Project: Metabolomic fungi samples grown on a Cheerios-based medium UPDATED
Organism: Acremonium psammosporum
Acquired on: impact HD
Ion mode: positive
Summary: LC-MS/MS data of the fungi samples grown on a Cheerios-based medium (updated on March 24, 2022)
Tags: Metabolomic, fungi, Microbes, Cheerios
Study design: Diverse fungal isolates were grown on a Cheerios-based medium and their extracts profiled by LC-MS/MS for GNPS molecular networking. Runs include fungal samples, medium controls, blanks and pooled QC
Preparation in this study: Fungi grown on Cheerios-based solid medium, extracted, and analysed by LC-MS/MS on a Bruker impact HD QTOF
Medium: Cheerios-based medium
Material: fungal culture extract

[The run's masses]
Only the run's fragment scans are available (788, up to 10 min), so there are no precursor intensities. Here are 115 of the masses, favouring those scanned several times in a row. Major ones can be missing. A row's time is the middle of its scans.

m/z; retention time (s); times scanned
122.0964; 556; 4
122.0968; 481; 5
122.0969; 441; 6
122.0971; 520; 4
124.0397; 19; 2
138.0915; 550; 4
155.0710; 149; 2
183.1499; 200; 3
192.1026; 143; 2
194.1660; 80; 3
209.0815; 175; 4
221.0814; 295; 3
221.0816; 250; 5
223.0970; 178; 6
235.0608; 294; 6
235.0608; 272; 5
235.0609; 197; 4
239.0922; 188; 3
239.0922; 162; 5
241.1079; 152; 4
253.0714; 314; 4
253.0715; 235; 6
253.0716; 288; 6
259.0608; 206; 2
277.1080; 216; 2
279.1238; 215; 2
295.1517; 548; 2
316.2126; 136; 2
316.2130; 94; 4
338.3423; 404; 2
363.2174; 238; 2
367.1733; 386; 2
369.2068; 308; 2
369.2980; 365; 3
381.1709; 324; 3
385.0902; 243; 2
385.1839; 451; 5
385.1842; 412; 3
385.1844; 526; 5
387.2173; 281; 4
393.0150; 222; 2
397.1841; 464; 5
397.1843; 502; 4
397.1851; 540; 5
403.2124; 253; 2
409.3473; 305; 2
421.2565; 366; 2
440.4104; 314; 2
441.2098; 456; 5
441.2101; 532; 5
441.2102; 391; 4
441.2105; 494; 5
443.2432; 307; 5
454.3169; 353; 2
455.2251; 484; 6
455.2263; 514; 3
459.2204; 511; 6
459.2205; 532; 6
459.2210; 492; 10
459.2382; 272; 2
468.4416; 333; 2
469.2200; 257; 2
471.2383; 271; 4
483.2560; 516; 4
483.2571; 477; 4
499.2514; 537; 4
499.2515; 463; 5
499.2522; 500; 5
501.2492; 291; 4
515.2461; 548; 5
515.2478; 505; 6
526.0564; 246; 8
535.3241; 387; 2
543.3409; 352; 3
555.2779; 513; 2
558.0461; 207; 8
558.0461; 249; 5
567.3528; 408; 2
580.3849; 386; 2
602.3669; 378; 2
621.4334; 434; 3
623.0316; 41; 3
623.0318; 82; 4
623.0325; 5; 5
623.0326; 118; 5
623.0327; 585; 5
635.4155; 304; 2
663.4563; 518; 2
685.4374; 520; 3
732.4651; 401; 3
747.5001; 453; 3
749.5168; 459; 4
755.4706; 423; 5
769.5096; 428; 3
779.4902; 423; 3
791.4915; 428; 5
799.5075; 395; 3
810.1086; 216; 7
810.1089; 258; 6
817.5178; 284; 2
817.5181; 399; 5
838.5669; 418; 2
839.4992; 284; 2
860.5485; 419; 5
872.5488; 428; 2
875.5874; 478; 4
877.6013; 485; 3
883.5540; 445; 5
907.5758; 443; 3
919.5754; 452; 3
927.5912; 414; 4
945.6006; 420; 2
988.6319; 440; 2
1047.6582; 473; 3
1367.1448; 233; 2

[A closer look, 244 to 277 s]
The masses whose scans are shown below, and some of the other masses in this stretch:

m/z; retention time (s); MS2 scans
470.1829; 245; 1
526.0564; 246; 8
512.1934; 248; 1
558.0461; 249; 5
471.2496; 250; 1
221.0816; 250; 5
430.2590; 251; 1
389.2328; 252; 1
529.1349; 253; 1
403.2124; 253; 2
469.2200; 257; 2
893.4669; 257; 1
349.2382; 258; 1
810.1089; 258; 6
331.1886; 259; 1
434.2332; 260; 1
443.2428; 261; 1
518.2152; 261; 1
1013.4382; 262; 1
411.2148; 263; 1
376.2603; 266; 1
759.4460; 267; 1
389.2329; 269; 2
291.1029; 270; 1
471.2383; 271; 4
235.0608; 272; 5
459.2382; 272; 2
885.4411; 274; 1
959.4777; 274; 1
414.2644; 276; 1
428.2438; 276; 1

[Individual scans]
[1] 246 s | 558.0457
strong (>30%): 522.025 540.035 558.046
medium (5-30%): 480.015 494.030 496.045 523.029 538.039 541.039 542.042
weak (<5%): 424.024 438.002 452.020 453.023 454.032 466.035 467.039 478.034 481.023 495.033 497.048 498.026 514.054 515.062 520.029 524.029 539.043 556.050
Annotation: Precursor loses H2O to 540.035, 2 H2O to 522.025.

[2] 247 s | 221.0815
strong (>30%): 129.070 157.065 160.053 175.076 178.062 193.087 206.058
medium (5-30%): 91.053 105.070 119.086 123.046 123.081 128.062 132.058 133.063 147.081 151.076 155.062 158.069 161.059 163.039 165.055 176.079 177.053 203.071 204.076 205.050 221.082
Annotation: Ion formula C12H13O4+; adduct and structure open. (p = 1.00).
Peaks:
- 221.082 C12H13O4+ precursor
- 206.058 C11H10O4+•
- 205.050 C11H9O4+ (CH4 lost)
- 203.071 C12H11O3+ (H2O lost)
- 193.087 C11H13O3+ (CO lost)
- 178.062 C10H10O3+•
- 175.076 C11H11O2+ (CH2O2 lost)
- 165.055 C9H9O3+ (C3H4O lost)
- 163.039 C9H7O3+ (C3H6O lost)
- 160.053 C10H8O2+•
- 157.065 C11H9O+ (CH2O2 + H2O lost)
- 151.076 C9H11O2+ (C3H2O2 lost)
- 147.081 C10H11O+ (C2H2O3 lost)
- 132.058 C9H8O+•
- 129.070 C10H9+ (C2H4O4 lost)
- 128.062 C10H8+•
- 123.081 C8H11O+ (C4H2O3 lost)
- 119.086 C9H11+ (C3H2O4 lost)
- 105.070 C8H9+ (C4H4O4 lost)

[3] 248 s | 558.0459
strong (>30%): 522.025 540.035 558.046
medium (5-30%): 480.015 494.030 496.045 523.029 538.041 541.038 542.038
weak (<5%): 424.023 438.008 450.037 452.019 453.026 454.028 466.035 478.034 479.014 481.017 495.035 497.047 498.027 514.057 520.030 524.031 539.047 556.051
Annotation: The ion is best explained as C21H10F2N7O10+.
Peaks:
- 558.046 C21H10F2N7O10+ precursor
- 514.057 C20H10F2N7O8+ (CO2 lost)

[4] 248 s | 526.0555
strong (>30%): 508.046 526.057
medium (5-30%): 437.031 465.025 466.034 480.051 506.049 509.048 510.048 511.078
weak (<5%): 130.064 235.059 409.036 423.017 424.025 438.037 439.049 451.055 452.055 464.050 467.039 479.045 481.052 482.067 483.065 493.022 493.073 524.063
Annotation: Precursor loses H2O to 508.046, CH2O2 to 480.051.

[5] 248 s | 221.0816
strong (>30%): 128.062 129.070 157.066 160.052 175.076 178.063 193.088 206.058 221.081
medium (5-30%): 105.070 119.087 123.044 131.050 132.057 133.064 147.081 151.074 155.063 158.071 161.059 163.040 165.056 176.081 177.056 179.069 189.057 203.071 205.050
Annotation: C12H13O4+; most likely C12H12O4 as [M+H]+. No structure assigned. (p = 0.95).
Peaks:
- 221.081 C12H13O4+ precursor
- 206.058 C11H10O4+•
- 205.050 C11H9O4+ (CH4 lost)
- 203.071 C12H11O3+ (H2O lost)
- 178.063 C10H10O3+•
- 177.056 C10H9O3+ (C2H4O lost)
- 175.076 C11H11O2+ (CH2O2 lost)
- 165.056 C9H9O3+ (C3H4O lost)
- 163.040 C9H7O3+ (C3H6O lost)
- 160.052 C10H8O2+•
- 157.066 C11H9O+ (CH2O2 + H2O lost)
- 147.081 C10H11O+ (C2H2O3 lost)
- 132.057 C9H8O+•
- 131.050 C9H7O+ (C3H6O3 lost)
- 129.070 C10H9+ (C2H4O4 lost)
- 128.062 C10H8+•
- 119.087 C9H11+ (C3H2O4 lost)
- 105.070 C8H9+ (C4H4O4 lost)

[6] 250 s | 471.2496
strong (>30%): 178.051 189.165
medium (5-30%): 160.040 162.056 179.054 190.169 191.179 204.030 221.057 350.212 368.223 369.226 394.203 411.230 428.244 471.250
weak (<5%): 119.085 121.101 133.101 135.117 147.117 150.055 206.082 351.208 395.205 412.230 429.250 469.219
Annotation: C26H35N2O6+; most likely C26H34N2O6 as [M+H]+. No structure assigned. (p = 0.99).
Peaks:
- 471.250 C26H35N2O6+ precursor
- 428.244 C25H34NO5+ (HNCO lost)
- 411.230 C24H31N2O4+ (C2H4O2 lost)
- 394.203 C24H28NO4+ (C2H7NO2 lost)
- 368.223 C23H30NO3+ (C3H5NO3 lost)
- 350.212 C23H28NO2+ (C3H7NO4 lost)
- 221.057 C10H9N2O4+
- 204.030 C10H6NO4+
- 191.179 C14H23+
- 189.165 C14H21+
- 178.051 C9H8NO3+
- 162.056 C9H8NO2+
- 160.040 C9H6NO2+
- 150.055 C8H8NO2+
Ranked candidates for C26H34N2O6 [M+H]+:
- CC(=O)OC1CCC2(C)C(CCC(C)C23Cc2c(O)cc4c(c2O3)CN(C(N)=O)C4=O)C1(C)C (in silico) 7%
- CC(=O)OC1CCC23Oc4c(c(O)cc5c4CN(C(N)=O)C5=O)CC2(C)C(C)CCC3C1(C)C (in silico) 4%
- none of these 89%

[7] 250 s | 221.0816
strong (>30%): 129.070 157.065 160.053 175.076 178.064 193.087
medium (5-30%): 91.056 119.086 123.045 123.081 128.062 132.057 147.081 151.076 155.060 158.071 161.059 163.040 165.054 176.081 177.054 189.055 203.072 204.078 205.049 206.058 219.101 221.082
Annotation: C12H13O4+; most likely C12H12O4 as [M+H]+. No structure assigned. (p = 0.95).
Peaks:
- 221.082 C12H13O4+ precursor
- 206.058 C11H10O4+•
- 193.087 C11H13O3+ (CO lost)
- 189.055 C11H9O3+ (CH4O lost)
- 178.064 C10H10O3+•
- 177.054 C10H9O3+ (C2H4O lost)
- 175.076 C11H11O2+ (CH2O2 lost)
- 163.040 C9H7O3+ (C3H6O lost)
- 161.059 C10H9O2+ (C2H4O2 lost)
- 160.053 C10H8O2+•
- 157.065 C11H9O+ (CH2O2 + H2O lost)
- 151.076 C9H11O2+ (C3H2O2 lost)
- 147.081 C10H11O+ (C2H2O3 lost)
- 132.057 C9H8O+•
- 129.070 C10H9+ (C2H4O4 lost)
- 128.062 C10H8+•
- 123.081 C8H11O+ (C4H2O3 lost)
- 119.086 C9H11+ (C3H2O4 lost)

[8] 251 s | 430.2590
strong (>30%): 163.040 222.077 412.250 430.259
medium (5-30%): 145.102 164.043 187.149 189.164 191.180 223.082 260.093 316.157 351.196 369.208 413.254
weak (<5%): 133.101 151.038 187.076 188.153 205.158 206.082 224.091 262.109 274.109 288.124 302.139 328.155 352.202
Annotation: Ion formula C25H36NO5+; adduct and structure open. (p = 1.00). Class: Isoindoles and derivatives.
Peaks:
- 430.259 C25H36NO5+ precursor
- 412.250 C25H34NO4+ (H2O lost)
- 369.208 C23H29O4+ (C2H7NO lost)
- 351.196 C23H27O3+
- 302.139 C17H20NO4+ (C8H16O lost)
- 274.109 C15H16NO4+ (C10H20O lost)
- 262.109 C14H16NO4+ (C11H20O lost)
- 260.093 C14H14NO4+ (C11H22O lost)
- 222.077 C11H12NO4+
- 191.180 C14H23+
- 189.164 C14H21+
- 187.149 C14H19+
- 163.040 C9H7O3+
- 145.102 C11H13+
- 133.101 C10H13+

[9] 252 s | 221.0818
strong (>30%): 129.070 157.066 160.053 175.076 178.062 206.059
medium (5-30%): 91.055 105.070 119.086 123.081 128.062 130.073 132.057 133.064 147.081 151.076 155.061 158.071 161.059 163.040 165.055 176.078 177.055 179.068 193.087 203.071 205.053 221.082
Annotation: Ion formula C12H13O4+; adduct and structure open. (p = 1.00).
Peaks:
- 221.082 C12H13O4+ precursor
- 206.059 C11H10O4+•
- 203.071 C12H11O3+ (H2O lost)
- 193.087 C11H13O3+ (CO lost)
- 178.062 C10H10O3+•
- 177.055 C10H9O3+ (C2H4O lost)
- 175.076 C11H11O2+ (CH2O2 lost)
- 165.055 C9H9O3+ (C3H4O lost)
- 163.040 C9H7O3+ (C3H6O lost)
- 160.053 C10H8O2+•
- 157.066 C11H9O+ (CH2O2 + H2O lost)
- 151.076 C9H11O2+ (C3H2O2 lost)
- 147.081 C10H11O+ (C2H2O3 lost)
- 132.057 C9H8O+•
- 129.070 C10H9+ (C2H4O4 lost)
- 128.062 C10H8+•
- 123.081 C8H11O+ (C4H2O3 lost)
- 119.086 C9H11+ (C3H2O4 lost)
- 105.070 C8H9+ (C4H4O4 lost)
- 91.055 C7H7+ (C5H6O4 lost)

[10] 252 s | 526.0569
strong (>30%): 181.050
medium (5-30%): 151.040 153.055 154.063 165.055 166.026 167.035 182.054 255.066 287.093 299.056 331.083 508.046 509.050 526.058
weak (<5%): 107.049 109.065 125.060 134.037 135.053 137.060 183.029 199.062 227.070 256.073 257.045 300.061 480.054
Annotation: C18H11F3N7O9+ fits the precursor's mass; [M+H]+ of C18H10F3N7O9. Structure not assigned.
Peaks:
- 526.058 C18H11F3N7O9+ precursor
- 508.046 C18H9F3N7O8+ (H2O lost)
- 165.055 C9H9O3+

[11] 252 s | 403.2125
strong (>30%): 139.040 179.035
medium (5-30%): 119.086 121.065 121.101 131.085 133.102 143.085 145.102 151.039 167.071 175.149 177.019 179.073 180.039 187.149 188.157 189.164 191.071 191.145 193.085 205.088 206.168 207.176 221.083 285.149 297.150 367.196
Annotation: C23H31O6+; most likely C23H30O6 as [M+H]+. No structure assigned. (p = 0.96).
Peaks:
- 297.150 C19H21O3+ (C4H10O3 lost)
- 285.149 C18H21O3+ (C5H10O3 lost)
- 207.176 C14H23O+ (C9H8O5 lost)
- 206.168 C14H22O+•
- 205.088 C12H13O3+ (C11H18O3 lost)
- 191.145 C13H19O+
- 191.071 C11H11O3+
- 189.164 C14H21+
- 187.149 C14H19+
- 179.035 C9H7O4+
- 177.019 C9H5O4+
- 175.149 C13H19+
- 167.071 C9H11O3+
- 151.039 C8H7O3+
- 145.102 C11H13+
- 143.085 C11H11+
- 139.040 C7H7O3+
- 133.102 C10H13+
- 131.085 C10H11+
- 121.101 C9H13+
- 121.065 C8H9O+
- 119.086 C9H11+
Ranked candidates for C23H30O6 [M+H]+:
- CC1CCC2C(C)(C)C(O)C(O)CC2(C)C12Cc1c(O)cc(C=O)c(C=O)c1O2 45%
- CC1C(O)CC2C(C)(C)C(O)CCC2(C)C12Cc1c(O)cc(C=O)c(C=O)c1O2 4%
- Stachybotrane C, CC1CCC2C(C)(C)C(O)C(O)CC2(C)C12Cc1c(O)cc3c(c1O2)COC3=O 4%
- none of these 47%

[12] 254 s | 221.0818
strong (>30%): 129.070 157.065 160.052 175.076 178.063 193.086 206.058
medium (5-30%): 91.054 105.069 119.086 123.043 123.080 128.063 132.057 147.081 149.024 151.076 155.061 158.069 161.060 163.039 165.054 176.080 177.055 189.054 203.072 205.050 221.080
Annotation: Ion formula C12H13O4+; adduct and structure open. (p = 1.00).
Peaks:
- 221.080 C12H13O4+ precursor
- 206.058 C11H10O4+•
- 205.050 C11H9O4+ (CH4 lost)
- 203.072 C12H11O3+ (H2O lost)
- 193.086 C11H13O3+ (CO lost)
- 189.054 C11H9O3+ (CH4O lost)
- 178.063 C10H10O3+•
- 177.055 C10H9O3+ (C2H4O lost)
- 175.076 C11H11O2+ (CH2O2 lost)
- 165.054 C9H9O3+ (C3H4O lost)
- 163.039 C9H7O3+ (C3H6O lost)
- 161.060 C10H9O2+ (C2H4O2 lost)
- 160.052 C10H8O2+•
- 157.065 C11H9O+ (CH2O2 + H2O lost)
- 151.076 C9H11O2+ (C3H2O2 lost)
- 149.024 C8H5O3+ (C4H8O lost)
- 147.081 C10H11O+ (C2H2O3 lost)
- 132.057 C9H8O+•
- 129.070 C10H9+ (C2H4O4 lost)
- 128.063 C10H8+•
- 123.080 C8H11O+ (C4H2O3 lost)
- 119.086 C9H11+ (C3H2O4 lost)
- 105.069 C8H9+ (C4H4O4 lost)
- 91.054 C7H7+ (C5H6O4 lost)

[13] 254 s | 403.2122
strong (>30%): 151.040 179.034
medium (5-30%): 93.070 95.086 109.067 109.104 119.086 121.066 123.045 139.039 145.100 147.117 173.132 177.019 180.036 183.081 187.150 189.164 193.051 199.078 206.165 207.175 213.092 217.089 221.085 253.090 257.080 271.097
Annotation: C23H31O6+; most likely C23H30O6 as [M+H]+. No structure assigned. (p = 0.91).
Peaks:
- 271.097 C16H15O4+ (C7H16O2 lost)
- 213.092 C14H13O2+ (C9H18O4 lost)
- 207.175 C14H23O+ (C9H8O5 lost)
- 193.051 C10H9O4+
- 189.164 C14H21+
- 187.150 C14H19+
- 183.081 C13H11O+
- 179.034 C9H7O4+
- 177.019 C9H5O4+
- 173.132 C13H17+
- 151.040 C8H7O3+
- 147.117 C11H15+
- 139.039 C7H7O3+
- 121.066 C8H9O+
- 119.086 C9H11+
- 95.086 C7H11+
- 93.070 C7H9+
Ranked candidates for C23H30O6 [M+H]+:
- CC1CCC2C(C)(C)C(O)C(O)CC2(C)C12Cc1c(O)cc(C=O)c(C=O)c1O2 32%
- CC1C(O)CC2C(C)(C)C(O)CCC2(C)C12Cc1c(O)cc(C=O)c(C=O)c1O2 21%
- Stachybotrane C, CC1CCC2C(C)(C)C(O)C(O)CC2(C)C12Cc1c(O)cc3c(c1O2)COC3=O 6%
- none of these 41%

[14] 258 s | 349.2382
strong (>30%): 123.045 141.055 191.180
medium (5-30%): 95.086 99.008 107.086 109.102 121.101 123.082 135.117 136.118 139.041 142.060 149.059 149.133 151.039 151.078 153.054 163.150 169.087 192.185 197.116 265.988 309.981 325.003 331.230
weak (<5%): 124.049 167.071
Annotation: C21H33O4+; most likely C21H32O4 as [M+H]+. No structure assigned. (p = 0.97).
Peaks:
- 191.180 C14H23+ (C7H10O4 lost)
- 169.087 C9H13O3+ (C12H20O lost)
- 167.071 C9H11O3+ (C12H22O lost)
- 163.150 C12H19+ (C9H14O4 lost)
- 153.054 C8H9O3+ (C13H24O lost)
- 151.039 C8H7O3+ (C13H26O lost)
- 149.133 C11H17+
- 141.055 C7H9O3+
- 135.117 C10H15+
- 121.101 C9H13+
- 109.102 C8H13+
- 107.086 C8H11+
- 99.008 C4H3O3+
- 95.086 C7H11+
Ranked candidates for C21H32O4 [M+H]+:
- CC1CC(=O)C2=C(O1)OC1(C)CCC3C(C)(C)C(O)CCC3(C)C1C2 (in silico) 11%
- CC1CC(=O)C2=C(O1)OC1(C)CCC3C(C)(C)CCC(O)C3(C)C1C2 (in silico) 4%
- none of these 85%

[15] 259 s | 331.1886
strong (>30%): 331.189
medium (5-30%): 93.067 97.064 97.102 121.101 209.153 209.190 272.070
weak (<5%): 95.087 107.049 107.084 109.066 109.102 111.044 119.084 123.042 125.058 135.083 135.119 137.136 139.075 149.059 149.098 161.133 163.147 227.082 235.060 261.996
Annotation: Best ion formula, uncertain: C18H28NaO4+. (p = 0.80).
Peaks:
- 331.189 C18H28NaO4+ precursor
- 209.190 C14H25O+ (C4H3NaO3 lost)
- 209.153 C13H21O2+ (C5H7NaO2 lost)
- 161.133 C12H17+ (C6H11NaO4 lost)
- 149.059 C7H10NaO2+ (C11H18O2 lost)
- 139.075 C8H11O2+ (C10H17NaO2 lost)
- 125.058 C5H10NaO2+
- 121.101 C9H13+
- 111.044 C6H7O2+
- 109.102 C8H13+
- 109.066 C7H9O+
- 107.049 C7H7O+
- 97.102 C7H13+
- 97.064 C6H9O+

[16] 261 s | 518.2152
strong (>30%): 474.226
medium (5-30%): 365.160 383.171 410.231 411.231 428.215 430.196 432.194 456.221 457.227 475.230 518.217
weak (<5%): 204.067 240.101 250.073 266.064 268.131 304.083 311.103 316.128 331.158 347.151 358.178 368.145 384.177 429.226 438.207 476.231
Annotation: Ion formula C28H33NNaO7+; adduct and structure open. (p = 1.00). Class: Cytochalasans.
Peaks:
- 518.217 C28H33NNaO7+ precursor
- 474.226 C27H33NNaO5+ (CO2 lost)
- 438.207 C27H29NNaO3+ (CH4O4 lost)
- 411.231 C27H32NaO2+ (CHNO5 lost)
- 383.171 C20H26NNaO5+•
- 240.101 C13H15NNaO2+
- 204.067 C11H10NO3+

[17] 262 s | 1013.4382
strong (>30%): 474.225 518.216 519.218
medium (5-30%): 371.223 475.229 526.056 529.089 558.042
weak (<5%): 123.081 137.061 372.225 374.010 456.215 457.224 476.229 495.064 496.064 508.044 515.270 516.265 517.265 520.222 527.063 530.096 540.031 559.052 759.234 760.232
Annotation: Ion formula C56H66N2NaO14+; adduct and structure open. (p = 0.99).
Peaks:
- 518.216 C28H33NNaO7+
- 456.215 C27H31NNaO4+
- 371.223 C23H31O4+

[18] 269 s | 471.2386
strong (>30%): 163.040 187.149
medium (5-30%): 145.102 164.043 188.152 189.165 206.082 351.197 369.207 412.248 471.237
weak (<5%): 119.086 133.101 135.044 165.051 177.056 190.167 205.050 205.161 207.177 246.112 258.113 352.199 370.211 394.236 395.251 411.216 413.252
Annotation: Ion formula C27H35O7+; adduct and structure open. (p = 0.99). Class: Benzofurans.
Peaks:
- 471.237 C27H35O7+ precursor
- 369.207 C23H29O4+ (C4H6O3 lost)
- 351.197 C23H27O3+ (C4H8O4 lost)
- 189.165 C14H21+
- 187.149 C14H19+
- 163.040 C9H7O3+
- 145.102 C11H13+
- 133.101 C10H13+

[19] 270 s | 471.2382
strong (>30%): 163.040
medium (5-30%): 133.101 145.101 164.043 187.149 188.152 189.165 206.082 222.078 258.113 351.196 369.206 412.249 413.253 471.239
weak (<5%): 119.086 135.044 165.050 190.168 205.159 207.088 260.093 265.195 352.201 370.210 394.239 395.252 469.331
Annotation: Ion formula C27H35O7+; adduct and structure open. (p = 0.99). Class: Benzofurans.
Peaks:
- 471.239 C27H35O7+ precursor
- 369.206 C23H29O4+ (C4H6O3 lost)
- 351.196 C23H27O3+ (C4H8O4 lost)
- 189.165 C14H21+
- 187.149 C14H19+
- 163.040 C9H7O3+
- 145.101 C11H13+
- 133.101 C10H13+
Ranked candidates for C27H36O8 [M+H-H2O]+:
- Stachybonoid D, CC(=O)OC1CC2(C)C(CCC(C)C23Cc2c(O)cc(CO)c(C=O)c2O3)C(C)(C)C1OC(C)=O 20%
- CC(=O)OCc1cc(O)c2c(c1C=O)OC1(C2)C(C)CCC2C(C)(C)C(O)C(OC(C)=O)CC21C (in silico) 5%
- none of these 75%

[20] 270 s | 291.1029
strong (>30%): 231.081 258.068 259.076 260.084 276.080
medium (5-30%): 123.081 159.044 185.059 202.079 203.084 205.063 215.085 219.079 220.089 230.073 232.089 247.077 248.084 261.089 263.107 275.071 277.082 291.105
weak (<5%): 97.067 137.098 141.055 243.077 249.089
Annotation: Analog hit: 3-hydroxy-8-methoxy-3-methyl-2,4-dihydrobenzo[a]anthracene-1,7,12-trione | COc1cccc2c1C(=O)c1ccc3c(c1C2=O)C(=O)CC(C)(O)C3 | [M+H-H2O]+ | delta -27.9949 | -CO. 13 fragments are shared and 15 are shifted. That gives C19H15O3+. The formula is firmer than the structure.
Peaks:
- 291.105 C19H15O3+ precursor
- 276.080 C18H12O3+•
- 275.071 C18H11O3+ (CH4 lost)
- 263.107 C18H15O2+ (CO lost)
- 260.084 C18H12O2+•
- 259.076 C18H11O2+ (CH4O lost)
- 258.068 C18H10O2+•
- 248.084 C17H12O2+•
- 247.077 C17H11O2+ (C2H4O lost)
- 232.089 C17H12O+•
- 231.081 C17H11O+ (C2H4O2 lost)
- 215.085 C17H11+ (C2H4O3 lost)
- 202.079 C16H10+•

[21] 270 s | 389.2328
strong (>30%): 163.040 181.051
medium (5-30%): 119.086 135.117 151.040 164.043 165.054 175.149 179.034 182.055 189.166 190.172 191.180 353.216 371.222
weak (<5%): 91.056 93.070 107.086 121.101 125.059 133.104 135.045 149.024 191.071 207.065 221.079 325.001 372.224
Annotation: [M+H]+ of C23H32O5; a weak lead is Mer-NF5003E, CC1CCC2C(C)(C)C(O)CCC2(C)C12Cc1c(O)cc(CO)c(C=O)c1O2 or something close to it. (p = 0.59).
Peaks:
- 371.222 C23H31O4+ (H2O lost)
- 207.065 C11H11O4+ (C12H22O lost)
- 191.180 C14H23+ (C9H10O5 lost)
- 191.071 C11H11O3+ (C12H22O2 lost)
- 181.051 C9H9O4+
- 179.034 C9H7O4+
- 175.149 C13H19+
- 165.054 C9H9O3+
- 163.040 C9H7O3+
- 151.040 C8H7O3+
- 135.117 C10H15+
- 135.045 C8H7O2+
- 121.101 C9H13+
- 119.086 C9H11+
- 107.086 C8H11+
Ranked candidates for C23H32O5 [M+H]+:
- Mer-NF5003E, CC1CCC2C(C)(C)C(O)CCC2(C)C12Cc1c(O)cc(CO)c(C=O)c1O2 34%
- Myrothecisin D, CC1CCC2C(=CCC(O)C2(C)C)C1(C)Cc1c(O)cc(CO)c(C=O)c1O 19%
- CC1CCC2C(C)(C)C(O)CCC2(C)C12Cc1c(cc(CO)c(C=O)c1O)O2 13%
- none of these 34%

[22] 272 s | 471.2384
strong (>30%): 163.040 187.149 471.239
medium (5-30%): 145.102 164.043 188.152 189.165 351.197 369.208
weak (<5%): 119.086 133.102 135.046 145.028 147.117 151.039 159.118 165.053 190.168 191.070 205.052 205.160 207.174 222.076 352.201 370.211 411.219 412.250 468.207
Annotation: Ion formula C27H35O7+; adduct and structure open. (p = 0.99). Class: Benzofurans.
Peaks:
- 471.239 C27H35O7+ precursor
- 369.208 C23H29O4+ (C4H6O3 lost)
- 351.197 C23H27O3+ (C4H8O4 lost)
- 189.165 C14H21+
- 187.149 C14H19+
- 163.040 C9H7O3+
- 145.102 C11H13+
- 133.102 C10H13+

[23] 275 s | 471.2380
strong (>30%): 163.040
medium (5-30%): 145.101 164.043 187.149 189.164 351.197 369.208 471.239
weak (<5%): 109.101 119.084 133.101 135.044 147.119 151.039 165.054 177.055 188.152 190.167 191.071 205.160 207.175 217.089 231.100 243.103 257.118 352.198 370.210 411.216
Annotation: Ion formula C27H35O7+; adduct and structure open. (p = 0.99). Class: Benzofurans.
Peaks:
- 471.239 C27H35O7+ precursor
- 369.208 C23H29O4+ (C4H6O3 lost)
- 351.197 C23H27O3+ (C4H8O4 lost)
- 189.164 C14H21+
- 187.149 C14H19+
- 163.040 C9H7O3+
- 145.101 C11H13+
- 133.101 C10H13+

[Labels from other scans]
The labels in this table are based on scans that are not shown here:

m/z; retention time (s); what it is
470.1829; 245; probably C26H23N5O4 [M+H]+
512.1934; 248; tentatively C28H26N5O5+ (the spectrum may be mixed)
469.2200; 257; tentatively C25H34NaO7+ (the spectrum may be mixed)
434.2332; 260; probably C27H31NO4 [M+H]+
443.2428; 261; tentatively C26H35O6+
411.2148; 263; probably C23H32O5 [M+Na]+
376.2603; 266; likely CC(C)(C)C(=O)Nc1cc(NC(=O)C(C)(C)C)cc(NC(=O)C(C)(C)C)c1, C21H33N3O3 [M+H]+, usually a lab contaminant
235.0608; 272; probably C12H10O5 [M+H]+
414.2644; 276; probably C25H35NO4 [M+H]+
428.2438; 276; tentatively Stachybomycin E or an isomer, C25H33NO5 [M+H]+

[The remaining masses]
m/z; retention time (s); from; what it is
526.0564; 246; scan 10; probably C18H10F3N7O9 [M+H]+
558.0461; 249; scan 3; C21H10F2N7O10+
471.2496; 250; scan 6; probably C26H34N2O6 [M+H]+
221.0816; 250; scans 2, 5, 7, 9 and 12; probably C12H12O4 [M+H]+
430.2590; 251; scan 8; C25H36NO5+
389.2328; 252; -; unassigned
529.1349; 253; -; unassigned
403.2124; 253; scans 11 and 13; probably C23H30O6 [M+H]+
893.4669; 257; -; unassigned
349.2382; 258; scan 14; probably C21H32O4 [M+H]+
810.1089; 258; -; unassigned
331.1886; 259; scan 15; tentatively C18H28NaO4+
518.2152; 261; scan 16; C28H33NNaO7+
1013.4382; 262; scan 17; C56H66N2NaO14+
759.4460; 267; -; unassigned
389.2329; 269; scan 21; tentatively Mer-NF5003E or an isomer, C23H32O5 [M+H]+
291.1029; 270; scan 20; C19H15O3+
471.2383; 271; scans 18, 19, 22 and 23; C27H35O7+
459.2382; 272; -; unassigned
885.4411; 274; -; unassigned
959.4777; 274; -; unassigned